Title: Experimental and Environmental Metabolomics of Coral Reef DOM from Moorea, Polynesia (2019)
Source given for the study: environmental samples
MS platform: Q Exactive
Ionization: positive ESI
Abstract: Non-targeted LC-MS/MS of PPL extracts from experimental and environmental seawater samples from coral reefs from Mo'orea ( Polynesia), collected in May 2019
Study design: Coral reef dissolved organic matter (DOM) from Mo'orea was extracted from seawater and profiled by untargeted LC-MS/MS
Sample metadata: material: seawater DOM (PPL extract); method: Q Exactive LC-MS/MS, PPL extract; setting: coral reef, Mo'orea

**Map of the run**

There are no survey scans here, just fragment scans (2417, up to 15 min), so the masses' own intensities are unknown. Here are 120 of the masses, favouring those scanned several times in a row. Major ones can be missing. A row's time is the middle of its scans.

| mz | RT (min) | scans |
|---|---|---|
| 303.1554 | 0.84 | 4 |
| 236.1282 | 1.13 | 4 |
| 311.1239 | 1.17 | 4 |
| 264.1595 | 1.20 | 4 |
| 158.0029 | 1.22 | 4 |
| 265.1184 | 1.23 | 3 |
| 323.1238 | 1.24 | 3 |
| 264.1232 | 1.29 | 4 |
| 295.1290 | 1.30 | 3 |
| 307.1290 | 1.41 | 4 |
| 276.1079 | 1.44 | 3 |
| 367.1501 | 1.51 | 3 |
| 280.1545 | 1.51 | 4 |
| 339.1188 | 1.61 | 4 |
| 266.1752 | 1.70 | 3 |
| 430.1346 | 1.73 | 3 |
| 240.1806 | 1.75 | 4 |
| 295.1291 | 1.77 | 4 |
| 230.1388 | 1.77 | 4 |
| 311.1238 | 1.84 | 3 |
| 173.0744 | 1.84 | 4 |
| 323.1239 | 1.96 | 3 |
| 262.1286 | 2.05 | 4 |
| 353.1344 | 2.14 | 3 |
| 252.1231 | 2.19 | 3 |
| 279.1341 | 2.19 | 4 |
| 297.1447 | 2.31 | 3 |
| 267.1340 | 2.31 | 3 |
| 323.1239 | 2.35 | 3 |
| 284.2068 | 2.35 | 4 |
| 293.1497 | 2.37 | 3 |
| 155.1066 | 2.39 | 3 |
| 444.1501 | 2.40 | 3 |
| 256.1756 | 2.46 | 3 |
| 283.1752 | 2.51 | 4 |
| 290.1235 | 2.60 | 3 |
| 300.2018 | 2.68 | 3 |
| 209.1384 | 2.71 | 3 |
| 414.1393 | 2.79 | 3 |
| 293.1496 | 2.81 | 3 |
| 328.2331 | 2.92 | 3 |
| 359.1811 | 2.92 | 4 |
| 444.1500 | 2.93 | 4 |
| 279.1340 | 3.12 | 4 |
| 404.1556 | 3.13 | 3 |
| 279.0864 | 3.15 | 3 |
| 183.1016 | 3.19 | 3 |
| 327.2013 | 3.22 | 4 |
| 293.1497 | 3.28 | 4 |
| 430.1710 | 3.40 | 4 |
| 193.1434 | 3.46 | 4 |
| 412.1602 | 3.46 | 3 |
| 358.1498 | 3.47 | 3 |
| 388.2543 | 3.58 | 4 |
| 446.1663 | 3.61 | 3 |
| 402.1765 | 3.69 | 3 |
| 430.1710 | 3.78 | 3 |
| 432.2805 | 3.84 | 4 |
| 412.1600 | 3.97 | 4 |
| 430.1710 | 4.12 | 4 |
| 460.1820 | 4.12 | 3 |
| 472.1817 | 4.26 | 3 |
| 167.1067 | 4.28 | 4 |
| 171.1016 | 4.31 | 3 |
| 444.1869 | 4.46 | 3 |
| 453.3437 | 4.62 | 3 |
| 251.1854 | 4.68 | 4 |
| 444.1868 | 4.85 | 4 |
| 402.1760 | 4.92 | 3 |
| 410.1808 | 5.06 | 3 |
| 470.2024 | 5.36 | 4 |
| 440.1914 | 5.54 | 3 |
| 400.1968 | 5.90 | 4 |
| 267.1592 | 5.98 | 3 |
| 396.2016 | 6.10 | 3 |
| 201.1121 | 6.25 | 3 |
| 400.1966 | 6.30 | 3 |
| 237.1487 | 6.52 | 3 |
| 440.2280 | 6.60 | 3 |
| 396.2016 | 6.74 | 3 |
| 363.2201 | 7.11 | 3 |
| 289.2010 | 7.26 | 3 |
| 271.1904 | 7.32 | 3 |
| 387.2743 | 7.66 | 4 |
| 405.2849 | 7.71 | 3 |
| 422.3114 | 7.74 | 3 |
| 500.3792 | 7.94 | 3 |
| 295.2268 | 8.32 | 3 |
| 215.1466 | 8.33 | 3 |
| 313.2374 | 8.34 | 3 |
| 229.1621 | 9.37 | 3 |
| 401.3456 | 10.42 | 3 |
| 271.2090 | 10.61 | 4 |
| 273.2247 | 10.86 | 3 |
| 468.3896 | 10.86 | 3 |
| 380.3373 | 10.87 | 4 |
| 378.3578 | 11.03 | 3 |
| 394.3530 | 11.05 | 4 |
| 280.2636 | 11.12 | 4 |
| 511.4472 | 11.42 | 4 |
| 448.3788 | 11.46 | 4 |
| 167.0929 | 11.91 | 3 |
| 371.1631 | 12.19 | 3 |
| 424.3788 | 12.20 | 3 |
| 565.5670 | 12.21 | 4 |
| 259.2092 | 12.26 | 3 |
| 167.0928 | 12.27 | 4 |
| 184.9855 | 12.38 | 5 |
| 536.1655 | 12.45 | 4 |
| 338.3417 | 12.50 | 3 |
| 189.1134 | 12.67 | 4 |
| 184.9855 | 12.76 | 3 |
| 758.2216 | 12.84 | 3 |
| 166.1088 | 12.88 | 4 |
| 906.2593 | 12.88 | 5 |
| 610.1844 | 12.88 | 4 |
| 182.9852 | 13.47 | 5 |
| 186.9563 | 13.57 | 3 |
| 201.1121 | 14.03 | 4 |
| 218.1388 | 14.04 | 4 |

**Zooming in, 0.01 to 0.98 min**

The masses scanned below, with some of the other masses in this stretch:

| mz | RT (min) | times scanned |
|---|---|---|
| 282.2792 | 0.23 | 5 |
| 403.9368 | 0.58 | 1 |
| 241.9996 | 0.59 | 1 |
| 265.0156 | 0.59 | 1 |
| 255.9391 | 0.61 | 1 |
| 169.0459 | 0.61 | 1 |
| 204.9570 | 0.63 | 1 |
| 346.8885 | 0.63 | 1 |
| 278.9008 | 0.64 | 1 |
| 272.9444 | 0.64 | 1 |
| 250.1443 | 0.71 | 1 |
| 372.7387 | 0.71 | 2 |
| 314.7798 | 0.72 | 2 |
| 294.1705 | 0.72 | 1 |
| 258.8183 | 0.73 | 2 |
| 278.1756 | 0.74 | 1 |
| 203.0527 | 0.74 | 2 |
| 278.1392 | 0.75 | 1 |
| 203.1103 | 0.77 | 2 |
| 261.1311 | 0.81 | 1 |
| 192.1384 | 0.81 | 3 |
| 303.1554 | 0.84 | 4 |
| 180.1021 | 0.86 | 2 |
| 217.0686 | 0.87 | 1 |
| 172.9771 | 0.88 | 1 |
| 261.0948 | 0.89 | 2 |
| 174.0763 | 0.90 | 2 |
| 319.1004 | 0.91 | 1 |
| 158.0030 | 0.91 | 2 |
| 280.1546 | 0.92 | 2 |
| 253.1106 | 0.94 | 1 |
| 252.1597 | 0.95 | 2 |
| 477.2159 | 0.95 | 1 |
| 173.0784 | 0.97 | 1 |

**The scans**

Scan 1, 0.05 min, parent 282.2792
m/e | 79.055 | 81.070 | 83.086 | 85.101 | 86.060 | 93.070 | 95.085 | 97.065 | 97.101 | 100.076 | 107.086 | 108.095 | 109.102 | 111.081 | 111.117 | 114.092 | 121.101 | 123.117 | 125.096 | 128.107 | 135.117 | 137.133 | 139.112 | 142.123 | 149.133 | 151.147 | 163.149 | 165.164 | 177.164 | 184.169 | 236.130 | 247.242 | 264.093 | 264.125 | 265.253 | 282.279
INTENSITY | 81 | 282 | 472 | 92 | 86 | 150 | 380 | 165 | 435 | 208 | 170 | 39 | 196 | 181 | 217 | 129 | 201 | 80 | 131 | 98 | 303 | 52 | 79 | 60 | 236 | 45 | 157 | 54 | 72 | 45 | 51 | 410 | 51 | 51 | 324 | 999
Tentatively the lipid FA 18:1 amide (C18H35NO, [M+H]+). Confidence 0.64.
Annotated peaks: 282.279 C18H36NO+ precursor; 265.253 C18H33O+ (loss of NH3); 247.242 C18H31+ (loss of H2O + NH3); 184.169 C11H22NO+ (loss of C7H14); 165.164 C12H21+ (loss of C6H15NO); 151.147 C11H19+ (loss of C7H17NO); 149.133 C11H17+; 142.123 C8H16NO+ (loss of C10H20); 139.112 C9H15O+ (loss of C9H21N); 137.133 C10H17+ (loss of C8H19NO); 135.117 C10H15+; 128.107 C7H14NO+ (loss of C11H22); 125.096 C8H13O+ (loss of C10H23N); 123.117 C9H15+ (loss of C9H21NO); 121.101 C9H13+; 114.092 C6H12NO+ (loss of C12H24); 111.117 C8H15+ (loss of C10H21NO); 111.081 C7H11O+ (loss of C11H25N); 109.102 C8H13+ (loss of C10H23NO); 107.086 C8H11+; 100.076 C5H10NO+ (loss of C13H26); 97.101 C7H13+ (loss of C11H23NO); 97.065 C6H9O+ (loss of C12H27N); 95.085 C7H11+ (loss of C11H25NO); 93.070 C7H9+; 86.060 C4H8NO+ (loss of C14H28); 85.101 C6H13+ (loss of C12H23NO); 83.086 C6H11+ (loss of C12H25NO); 81.070 C6H9+; 79.055 C6H7+

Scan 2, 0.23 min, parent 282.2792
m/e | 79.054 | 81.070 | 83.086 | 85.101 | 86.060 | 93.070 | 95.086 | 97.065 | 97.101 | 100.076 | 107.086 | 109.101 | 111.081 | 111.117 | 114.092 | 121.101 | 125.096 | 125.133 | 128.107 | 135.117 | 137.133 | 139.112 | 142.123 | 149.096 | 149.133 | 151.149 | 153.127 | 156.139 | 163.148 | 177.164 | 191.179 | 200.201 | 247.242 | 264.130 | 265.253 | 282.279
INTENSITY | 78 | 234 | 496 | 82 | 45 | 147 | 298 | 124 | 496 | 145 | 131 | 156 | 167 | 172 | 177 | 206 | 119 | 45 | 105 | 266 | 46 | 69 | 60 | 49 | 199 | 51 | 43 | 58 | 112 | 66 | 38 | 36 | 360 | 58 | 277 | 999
Tentatively the lipid FA 18:1 amide (C18H35NO, [M+H]+). Confidence 0.64.
Annotated peaks: 282.279 C18H36NO+ precursor; 265.253 C18H33O+ (loss of NH3); 247.242 C18H31+ (loss of H2O + NH3); 200.201 C12H26NO+ (loss of C6H10); 156.139 C9H18NO+ (loss of C9H18); 153.127 C10H17O+ (loss of C8H19N); 151.149 C11H19+ (loss of C7H17NO); 149.133 C11H17+; 142.123 C8H16NO+ (loss of C10H20); 139.112 C9H15O+ (loss of C9H21N); 137.133 C10H17+ (loss of C8H19NO); 135.117 C10H15+; 128.107 C7H14NO+ (loss of C11H22); 125.133 C9H17+ (loss of C9H19NO); 125.096 C8H13O+ (loss of C10H23N); 121.101 C9H13+; 114.092 C6H12NO+ (loss of C12H24); 111.117 C8H15+ (loss of C10H21NO); 111.081 C7H11O+ (loss of C11H25N); 109.101 C8H13+ (loss of C10H23NO); 107.086 C8H11+; 100.076 C5H10NO+ (loss of C13H26); 97.101 C7H13+ (loss of C11H23NO); 97.065 C6H9O+ (loss of C12H27N); 95.086 C7H11+ (loss of C11H25NO); 93.070 C7H9+; 86.060 C4H8NO+ (loss of C14H28); 85.101 C6H13+ (loss of C12H23NO); 83.086 C6H11+ (loss of C12H25NO); 81.070 C6H9+; 79.054 C6H7+

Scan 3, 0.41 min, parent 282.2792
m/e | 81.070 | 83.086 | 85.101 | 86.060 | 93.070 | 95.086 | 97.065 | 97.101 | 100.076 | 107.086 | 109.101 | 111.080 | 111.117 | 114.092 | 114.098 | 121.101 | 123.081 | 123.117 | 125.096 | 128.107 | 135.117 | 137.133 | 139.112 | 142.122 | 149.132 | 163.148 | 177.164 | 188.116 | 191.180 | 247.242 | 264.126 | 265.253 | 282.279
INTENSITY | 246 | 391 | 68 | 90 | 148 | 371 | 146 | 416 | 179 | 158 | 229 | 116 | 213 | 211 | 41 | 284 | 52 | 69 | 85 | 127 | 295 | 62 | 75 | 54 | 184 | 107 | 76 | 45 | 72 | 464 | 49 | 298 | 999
Tentatively the lipid FA 18:1 amide (C18H35NO, [M+H]+). Confidence 0.64.
Annotated peaks: 282.279 C18H36NO+ precursor; 265.253 C18H33O+ (loss of NH3); 247.242 C18H31+ (loss of H2O + NH3); 149.132 C11H17+; 142.122 C8H16NO+ (loss of C10H20); 139.112 C9H15O+ (loss of C9H21N); 137.133 C10H17+ (loss of C8H19NO); 135.117 C10H15+; 128.107 C7H14NO+ (loss of C11H22); 125.096 C8H13O+ (loss of C10H23N); 123.117 C9H15+ (loss of C9H21NO); 123.081 C8H11O+; 121.101 C9H13+; 114.092 C6H12NO+ (loss of C12H24); 111.117 C8H15+ (loss of C10H21NO); 111.080 C7H11O+ (loss of C11H25N); 109.101 C8H13+ (loss of C10H23NO); 107.086 C8H11+; 100.076 C5H10NO+ (loss of C13H26); 97.101 C7H13+ (loss of C11H23NO); 97.065 C6H9O+ (loss of C12H27N); 95.086 C7H11+ (loss of C11H25NO); 93.070 C7H9+; 86.060 C4H8NO+ (loss of C14H28); 85.101 C6H13+ (loss of C12H23NO); 83.086 C6H11+ (loss of C12H25NO); 81.070 C6H9+

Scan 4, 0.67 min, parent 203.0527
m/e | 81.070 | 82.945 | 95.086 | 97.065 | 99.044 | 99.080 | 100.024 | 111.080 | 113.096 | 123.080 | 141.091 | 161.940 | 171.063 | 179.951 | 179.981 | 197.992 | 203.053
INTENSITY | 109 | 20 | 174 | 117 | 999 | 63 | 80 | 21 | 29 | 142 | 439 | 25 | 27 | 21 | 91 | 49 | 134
Tentative composition C6H12NaO6+. This scan alone may not settle the call. Confidence 0.74.
Annotated peaks: 203.053 C6H12NaO6+ precursor; 99.044 C5H7O2+

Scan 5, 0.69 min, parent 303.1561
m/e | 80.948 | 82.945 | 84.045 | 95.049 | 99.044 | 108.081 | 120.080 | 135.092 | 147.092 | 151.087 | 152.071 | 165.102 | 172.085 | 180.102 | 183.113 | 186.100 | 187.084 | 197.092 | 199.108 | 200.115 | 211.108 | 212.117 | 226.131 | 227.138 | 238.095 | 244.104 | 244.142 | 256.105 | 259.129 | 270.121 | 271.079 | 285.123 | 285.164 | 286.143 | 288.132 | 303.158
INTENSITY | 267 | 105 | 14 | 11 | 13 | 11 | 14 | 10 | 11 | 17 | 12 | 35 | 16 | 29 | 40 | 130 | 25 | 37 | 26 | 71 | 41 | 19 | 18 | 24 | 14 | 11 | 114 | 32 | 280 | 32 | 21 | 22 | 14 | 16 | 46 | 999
Low-mass fragments fit 165.102 C9H13N2O+, 151.087 C8H11N2O+. No confident formula. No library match.

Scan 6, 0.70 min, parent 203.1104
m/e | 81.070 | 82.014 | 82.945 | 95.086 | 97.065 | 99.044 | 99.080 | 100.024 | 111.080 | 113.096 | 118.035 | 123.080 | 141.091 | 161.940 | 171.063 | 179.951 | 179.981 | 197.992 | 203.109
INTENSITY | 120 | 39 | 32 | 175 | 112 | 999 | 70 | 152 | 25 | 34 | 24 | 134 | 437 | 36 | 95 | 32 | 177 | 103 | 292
Tentative composition C10H19O2S+. Confidence 0.82.
Annotated peaks: 203.109 C10H19O2S+ precursor; 141.091 C8H13O2+ (loss of C2H6S); 123.080 C8H11O+; 99.080 C6H11O+ (loss of C4H8OS); 99.044 C5H7O2+ (loss of C5H12S); 97.065 C6H9O+ (loss of C4H10OS); 95.086 C7H11+ (loss of C3H8O2S); 81.070 C6H9+ (loss of C4H10O2S)

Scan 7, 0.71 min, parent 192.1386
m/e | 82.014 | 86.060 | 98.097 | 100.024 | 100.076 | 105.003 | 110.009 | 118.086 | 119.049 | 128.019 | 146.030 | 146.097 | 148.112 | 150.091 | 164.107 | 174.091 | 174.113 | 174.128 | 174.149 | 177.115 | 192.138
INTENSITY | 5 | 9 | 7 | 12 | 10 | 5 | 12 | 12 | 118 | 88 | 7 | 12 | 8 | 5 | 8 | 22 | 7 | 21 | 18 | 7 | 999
[M+H]+ of C12H17NO; best candidate, uncertain: DEET, CCN(CC)C(=O)c1cccc(C)c1. This scan alone may not settle the call. Confidence 0.58.
Annotated peaks: 192.138 C12H18NO+ precursor; 174.128 C12H16N+ (loss of H2O); 164.107 C10H14NO+ (loss of C2H4); 150.091 C9H12NO+ (loss of C3H6); 148.112 C10H14N+ (loss of C2H4O); 146.097 C10H12N+ (loss of C2H6O); 119.049 C8H7O+ (loss of C4H11N); 100.076 C5H10NO+ (loss of C7H8); 98.097 C6H12N+ (loss of C6H6O); 86.060 C4H8NO+ (loss of C8H10)
Ranked candidates for C12H17NO [M+H]+: DEET, CCN(CC)C(=O)c1cccc(C)c1 (0.58); N,N-diethyl-4-methylbenzamide, CCN(CC)C(=O)c1ccc(C)cc1 (0.05); other (0.37)

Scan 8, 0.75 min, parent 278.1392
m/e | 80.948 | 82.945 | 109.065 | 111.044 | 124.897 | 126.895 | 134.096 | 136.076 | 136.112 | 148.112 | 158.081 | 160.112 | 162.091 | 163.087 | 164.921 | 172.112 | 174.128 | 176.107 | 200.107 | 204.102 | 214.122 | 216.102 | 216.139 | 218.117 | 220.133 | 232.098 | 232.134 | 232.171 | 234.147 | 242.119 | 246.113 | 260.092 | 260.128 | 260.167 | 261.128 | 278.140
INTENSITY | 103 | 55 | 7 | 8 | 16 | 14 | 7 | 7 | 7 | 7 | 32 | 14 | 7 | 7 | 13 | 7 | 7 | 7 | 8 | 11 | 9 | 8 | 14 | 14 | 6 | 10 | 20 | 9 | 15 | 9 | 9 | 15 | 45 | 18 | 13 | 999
Composition C15H20NO4+; not identified further. This scan alone may not settle the call.

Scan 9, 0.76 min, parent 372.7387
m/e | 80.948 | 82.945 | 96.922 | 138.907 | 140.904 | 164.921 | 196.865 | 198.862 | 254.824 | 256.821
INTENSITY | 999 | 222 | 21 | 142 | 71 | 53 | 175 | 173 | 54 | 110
Reads as inorganic or metal-containing ion. Confidence 0.80.

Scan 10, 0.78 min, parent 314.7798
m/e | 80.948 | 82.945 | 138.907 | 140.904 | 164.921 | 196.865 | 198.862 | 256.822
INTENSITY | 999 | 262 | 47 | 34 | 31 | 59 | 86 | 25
Reads as inorganic or metal-containing ion. Confidence 0.80.

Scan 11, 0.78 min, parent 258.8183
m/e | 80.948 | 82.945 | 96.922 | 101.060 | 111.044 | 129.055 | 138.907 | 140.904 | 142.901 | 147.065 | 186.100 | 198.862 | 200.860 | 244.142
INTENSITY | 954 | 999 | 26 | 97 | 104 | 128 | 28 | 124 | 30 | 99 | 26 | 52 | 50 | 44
Reads as inorganic or metal-containing ion. Confidence 0.80.

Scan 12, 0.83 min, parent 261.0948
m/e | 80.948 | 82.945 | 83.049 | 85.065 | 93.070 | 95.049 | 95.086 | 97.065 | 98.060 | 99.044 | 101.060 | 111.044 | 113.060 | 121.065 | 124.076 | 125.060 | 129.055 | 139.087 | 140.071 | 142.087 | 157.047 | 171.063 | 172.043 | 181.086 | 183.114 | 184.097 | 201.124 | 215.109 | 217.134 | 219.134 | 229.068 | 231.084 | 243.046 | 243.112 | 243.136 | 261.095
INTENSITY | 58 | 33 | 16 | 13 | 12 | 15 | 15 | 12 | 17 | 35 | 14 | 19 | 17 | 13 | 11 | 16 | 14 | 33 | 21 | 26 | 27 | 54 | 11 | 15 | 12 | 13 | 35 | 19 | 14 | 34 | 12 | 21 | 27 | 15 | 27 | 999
Tentative composition C9H18NaO7+. This scan alone may not settle the call.

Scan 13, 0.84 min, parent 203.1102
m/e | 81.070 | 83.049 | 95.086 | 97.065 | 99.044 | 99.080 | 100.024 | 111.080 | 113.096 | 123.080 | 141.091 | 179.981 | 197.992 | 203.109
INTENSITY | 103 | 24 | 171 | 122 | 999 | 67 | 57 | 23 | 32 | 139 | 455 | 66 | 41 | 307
Tentative composition C10H19O2S+. Confidence 0.82.
Annotated peaks: 203.109 C10H19O2S+ precursor; 141.091 C8H13O2+ (loss of C2H6S); 123.080 C8H11O+; 99.080 C6H11O+ (loss of C4H8OS); 99.044 C5H7O2+ (loss of C5H12S); 97.065 C6H9O+ (loss of C4H10OS); 95.086 C7H11+ (loss of C3H8O2S); 81.070 C6H9+ (loss of C4H10O2S)

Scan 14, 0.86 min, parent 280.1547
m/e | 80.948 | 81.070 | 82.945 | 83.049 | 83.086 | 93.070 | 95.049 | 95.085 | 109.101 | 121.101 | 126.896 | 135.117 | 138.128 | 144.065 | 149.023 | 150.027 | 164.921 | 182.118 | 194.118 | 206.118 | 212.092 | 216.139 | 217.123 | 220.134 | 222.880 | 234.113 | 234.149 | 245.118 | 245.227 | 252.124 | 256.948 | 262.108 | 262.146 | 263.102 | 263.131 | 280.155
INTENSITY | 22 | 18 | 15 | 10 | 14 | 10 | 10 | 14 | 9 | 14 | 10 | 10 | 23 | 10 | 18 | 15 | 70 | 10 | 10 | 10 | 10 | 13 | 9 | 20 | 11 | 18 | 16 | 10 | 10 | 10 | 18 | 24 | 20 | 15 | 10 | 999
Tentative composition C15H22NO4+. Confidence 0.81.
Annotated peaks: 280.155 C15H22NO4+ precursor; 252.124 C13H18NO4+ (loss of C2H4); 245.118 C15H17O3+ (loss of H2O + NH3); 234.149 C14H20NO2+ (loss of CH2O2); 234.113 C13H16NO3+ (loss of C2H6O); 220.134 C13H18NO2+ (loss of C2H4O2); 217.123 C14H17O2+ (loss of CH5NO2); 216.139 C14H18NO+ (loss of CH2O2 + H2O); 212.092 C10H14NO4+ (loss of C5H8); 206.118 C12H16NO2+ (loss of C3H6O2); 194.118 C11H16NO2+ (loss of C4H6O2); 182.118 C10H16NO2+ (loss of C5H6O2); 149.023 C8H5O3+ (loss of C7H17NO); 144.065 C6H10NO3+ (loss of C9H12O); 138.128 C9H16N+ (loss of C6H6O4); 135.117 C10H15+ (loss of C5H7NO4); 121.101 C9H13+ (loss of C6H9NO4); 109.101 C8H13+ (loss of C7H9NO4); 95.085 C7H11+ (loss of C8H11NO4); 95.049 C6H7O+ (loss of C9H15NO3); 93.070 C7H9+ (loss of C8H13NO4); 83.086 C6H11+ (loss of C9H11NO4); 83.049 C5H7O+ (loss of C10H15NO3); 81.070 C6H9+ (loss of C9H13NO4)

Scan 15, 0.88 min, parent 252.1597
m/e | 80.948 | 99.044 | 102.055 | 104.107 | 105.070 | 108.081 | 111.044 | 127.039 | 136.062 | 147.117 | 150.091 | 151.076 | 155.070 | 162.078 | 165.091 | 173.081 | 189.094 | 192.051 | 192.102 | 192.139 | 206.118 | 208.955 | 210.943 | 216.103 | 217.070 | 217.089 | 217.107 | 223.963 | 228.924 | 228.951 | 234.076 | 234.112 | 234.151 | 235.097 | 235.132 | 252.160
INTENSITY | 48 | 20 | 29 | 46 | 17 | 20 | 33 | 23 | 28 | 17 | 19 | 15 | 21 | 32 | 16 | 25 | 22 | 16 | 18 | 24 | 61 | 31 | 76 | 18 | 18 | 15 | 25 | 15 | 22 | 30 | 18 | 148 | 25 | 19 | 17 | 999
Tentative composition C14H22NO3+.

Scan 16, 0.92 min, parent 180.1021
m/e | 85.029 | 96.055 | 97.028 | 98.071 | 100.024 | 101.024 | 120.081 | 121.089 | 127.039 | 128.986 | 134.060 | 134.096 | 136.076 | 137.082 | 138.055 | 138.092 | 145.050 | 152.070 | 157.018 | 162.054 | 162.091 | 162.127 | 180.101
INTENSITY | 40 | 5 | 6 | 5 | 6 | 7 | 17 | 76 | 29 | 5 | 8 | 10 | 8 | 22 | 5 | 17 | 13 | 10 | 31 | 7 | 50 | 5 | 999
Neutral losses: H2O to 162.091, C2H2O to 138.092, CH2O2 to 134.096, C2H4O2 to 120.081. Tentative formulas, best first: C10H14NO2+ 0.94. Top candidate: [M+H]+ of C10H13NO2. Under C10H14NO2+: fragment formulas: 162.091 C10H12NO+, 152.070 C8H10NO2+, 138.092 C8H12NO+, 138.055 C7H8NO2+, 136.076 C8H10NO+, 134.096 C9H12N+, 134.060 C8H8NO+, 120.081 C8H10N+, 97.028 C5H5O2+, 85.029 C4H5O2+. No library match.

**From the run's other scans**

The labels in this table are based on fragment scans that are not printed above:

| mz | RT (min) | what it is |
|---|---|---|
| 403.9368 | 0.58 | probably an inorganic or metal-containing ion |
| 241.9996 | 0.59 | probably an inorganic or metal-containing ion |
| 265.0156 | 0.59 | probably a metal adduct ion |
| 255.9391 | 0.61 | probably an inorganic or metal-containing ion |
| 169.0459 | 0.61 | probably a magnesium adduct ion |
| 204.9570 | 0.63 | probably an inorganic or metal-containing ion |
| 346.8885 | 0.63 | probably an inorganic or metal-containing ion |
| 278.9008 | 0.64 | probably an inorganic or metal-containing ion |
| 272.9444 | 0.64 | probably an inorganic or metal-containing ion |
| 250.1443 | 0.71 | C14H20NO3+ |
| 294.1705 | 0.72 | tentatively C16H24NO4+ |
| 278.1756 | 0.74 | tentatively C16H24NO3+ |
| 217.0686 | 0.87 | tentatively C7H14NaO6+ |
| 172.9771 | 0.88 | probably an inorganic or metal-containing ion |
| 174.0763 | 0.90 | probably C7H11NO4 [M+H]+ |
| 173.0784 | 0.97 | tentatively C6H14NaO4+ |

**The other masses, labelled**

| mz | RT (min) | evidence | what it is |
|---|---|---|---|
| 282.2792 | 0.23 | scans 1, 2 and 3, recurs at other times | tentatively FA 18:1 amide, C18H35NO [M+H]+, usually a lab contaminant (perhaps background, or a peak's tail) |
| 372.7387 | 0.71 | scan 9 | probably an inorganic or metal-containing ion |
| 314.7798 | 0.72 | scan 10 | probably an inorganic or metal-containing ion |
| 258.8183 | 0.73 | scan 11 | probably an inorganic or metal-containing ion |
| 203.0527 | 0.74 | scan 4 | tentatively C6H12NaO6+ |
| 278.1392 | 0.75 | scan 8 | probably C15H20NO4+ |
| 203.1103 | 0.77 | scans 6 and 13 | tentatively C10H19O2S+ |
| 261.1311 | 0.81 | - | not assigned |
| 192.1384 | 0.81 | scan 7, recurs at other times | tentatively DEET, C12H17NO [M+H]+ (perhaps background, or a peak's tail) |
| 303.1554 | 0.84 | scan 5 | not assigned |
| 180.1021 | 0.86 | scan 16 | not assigned |
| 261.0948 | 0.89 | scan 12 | tentatively C9H18NaO7+ |
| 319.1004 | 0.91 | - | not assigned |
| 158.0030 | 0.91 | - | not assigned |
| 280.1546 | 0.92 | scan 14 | tentatively C15H22NO4+ |
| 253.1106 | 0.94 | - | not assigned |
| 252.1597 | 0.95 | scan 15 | tentatively C14H22NO3+ |
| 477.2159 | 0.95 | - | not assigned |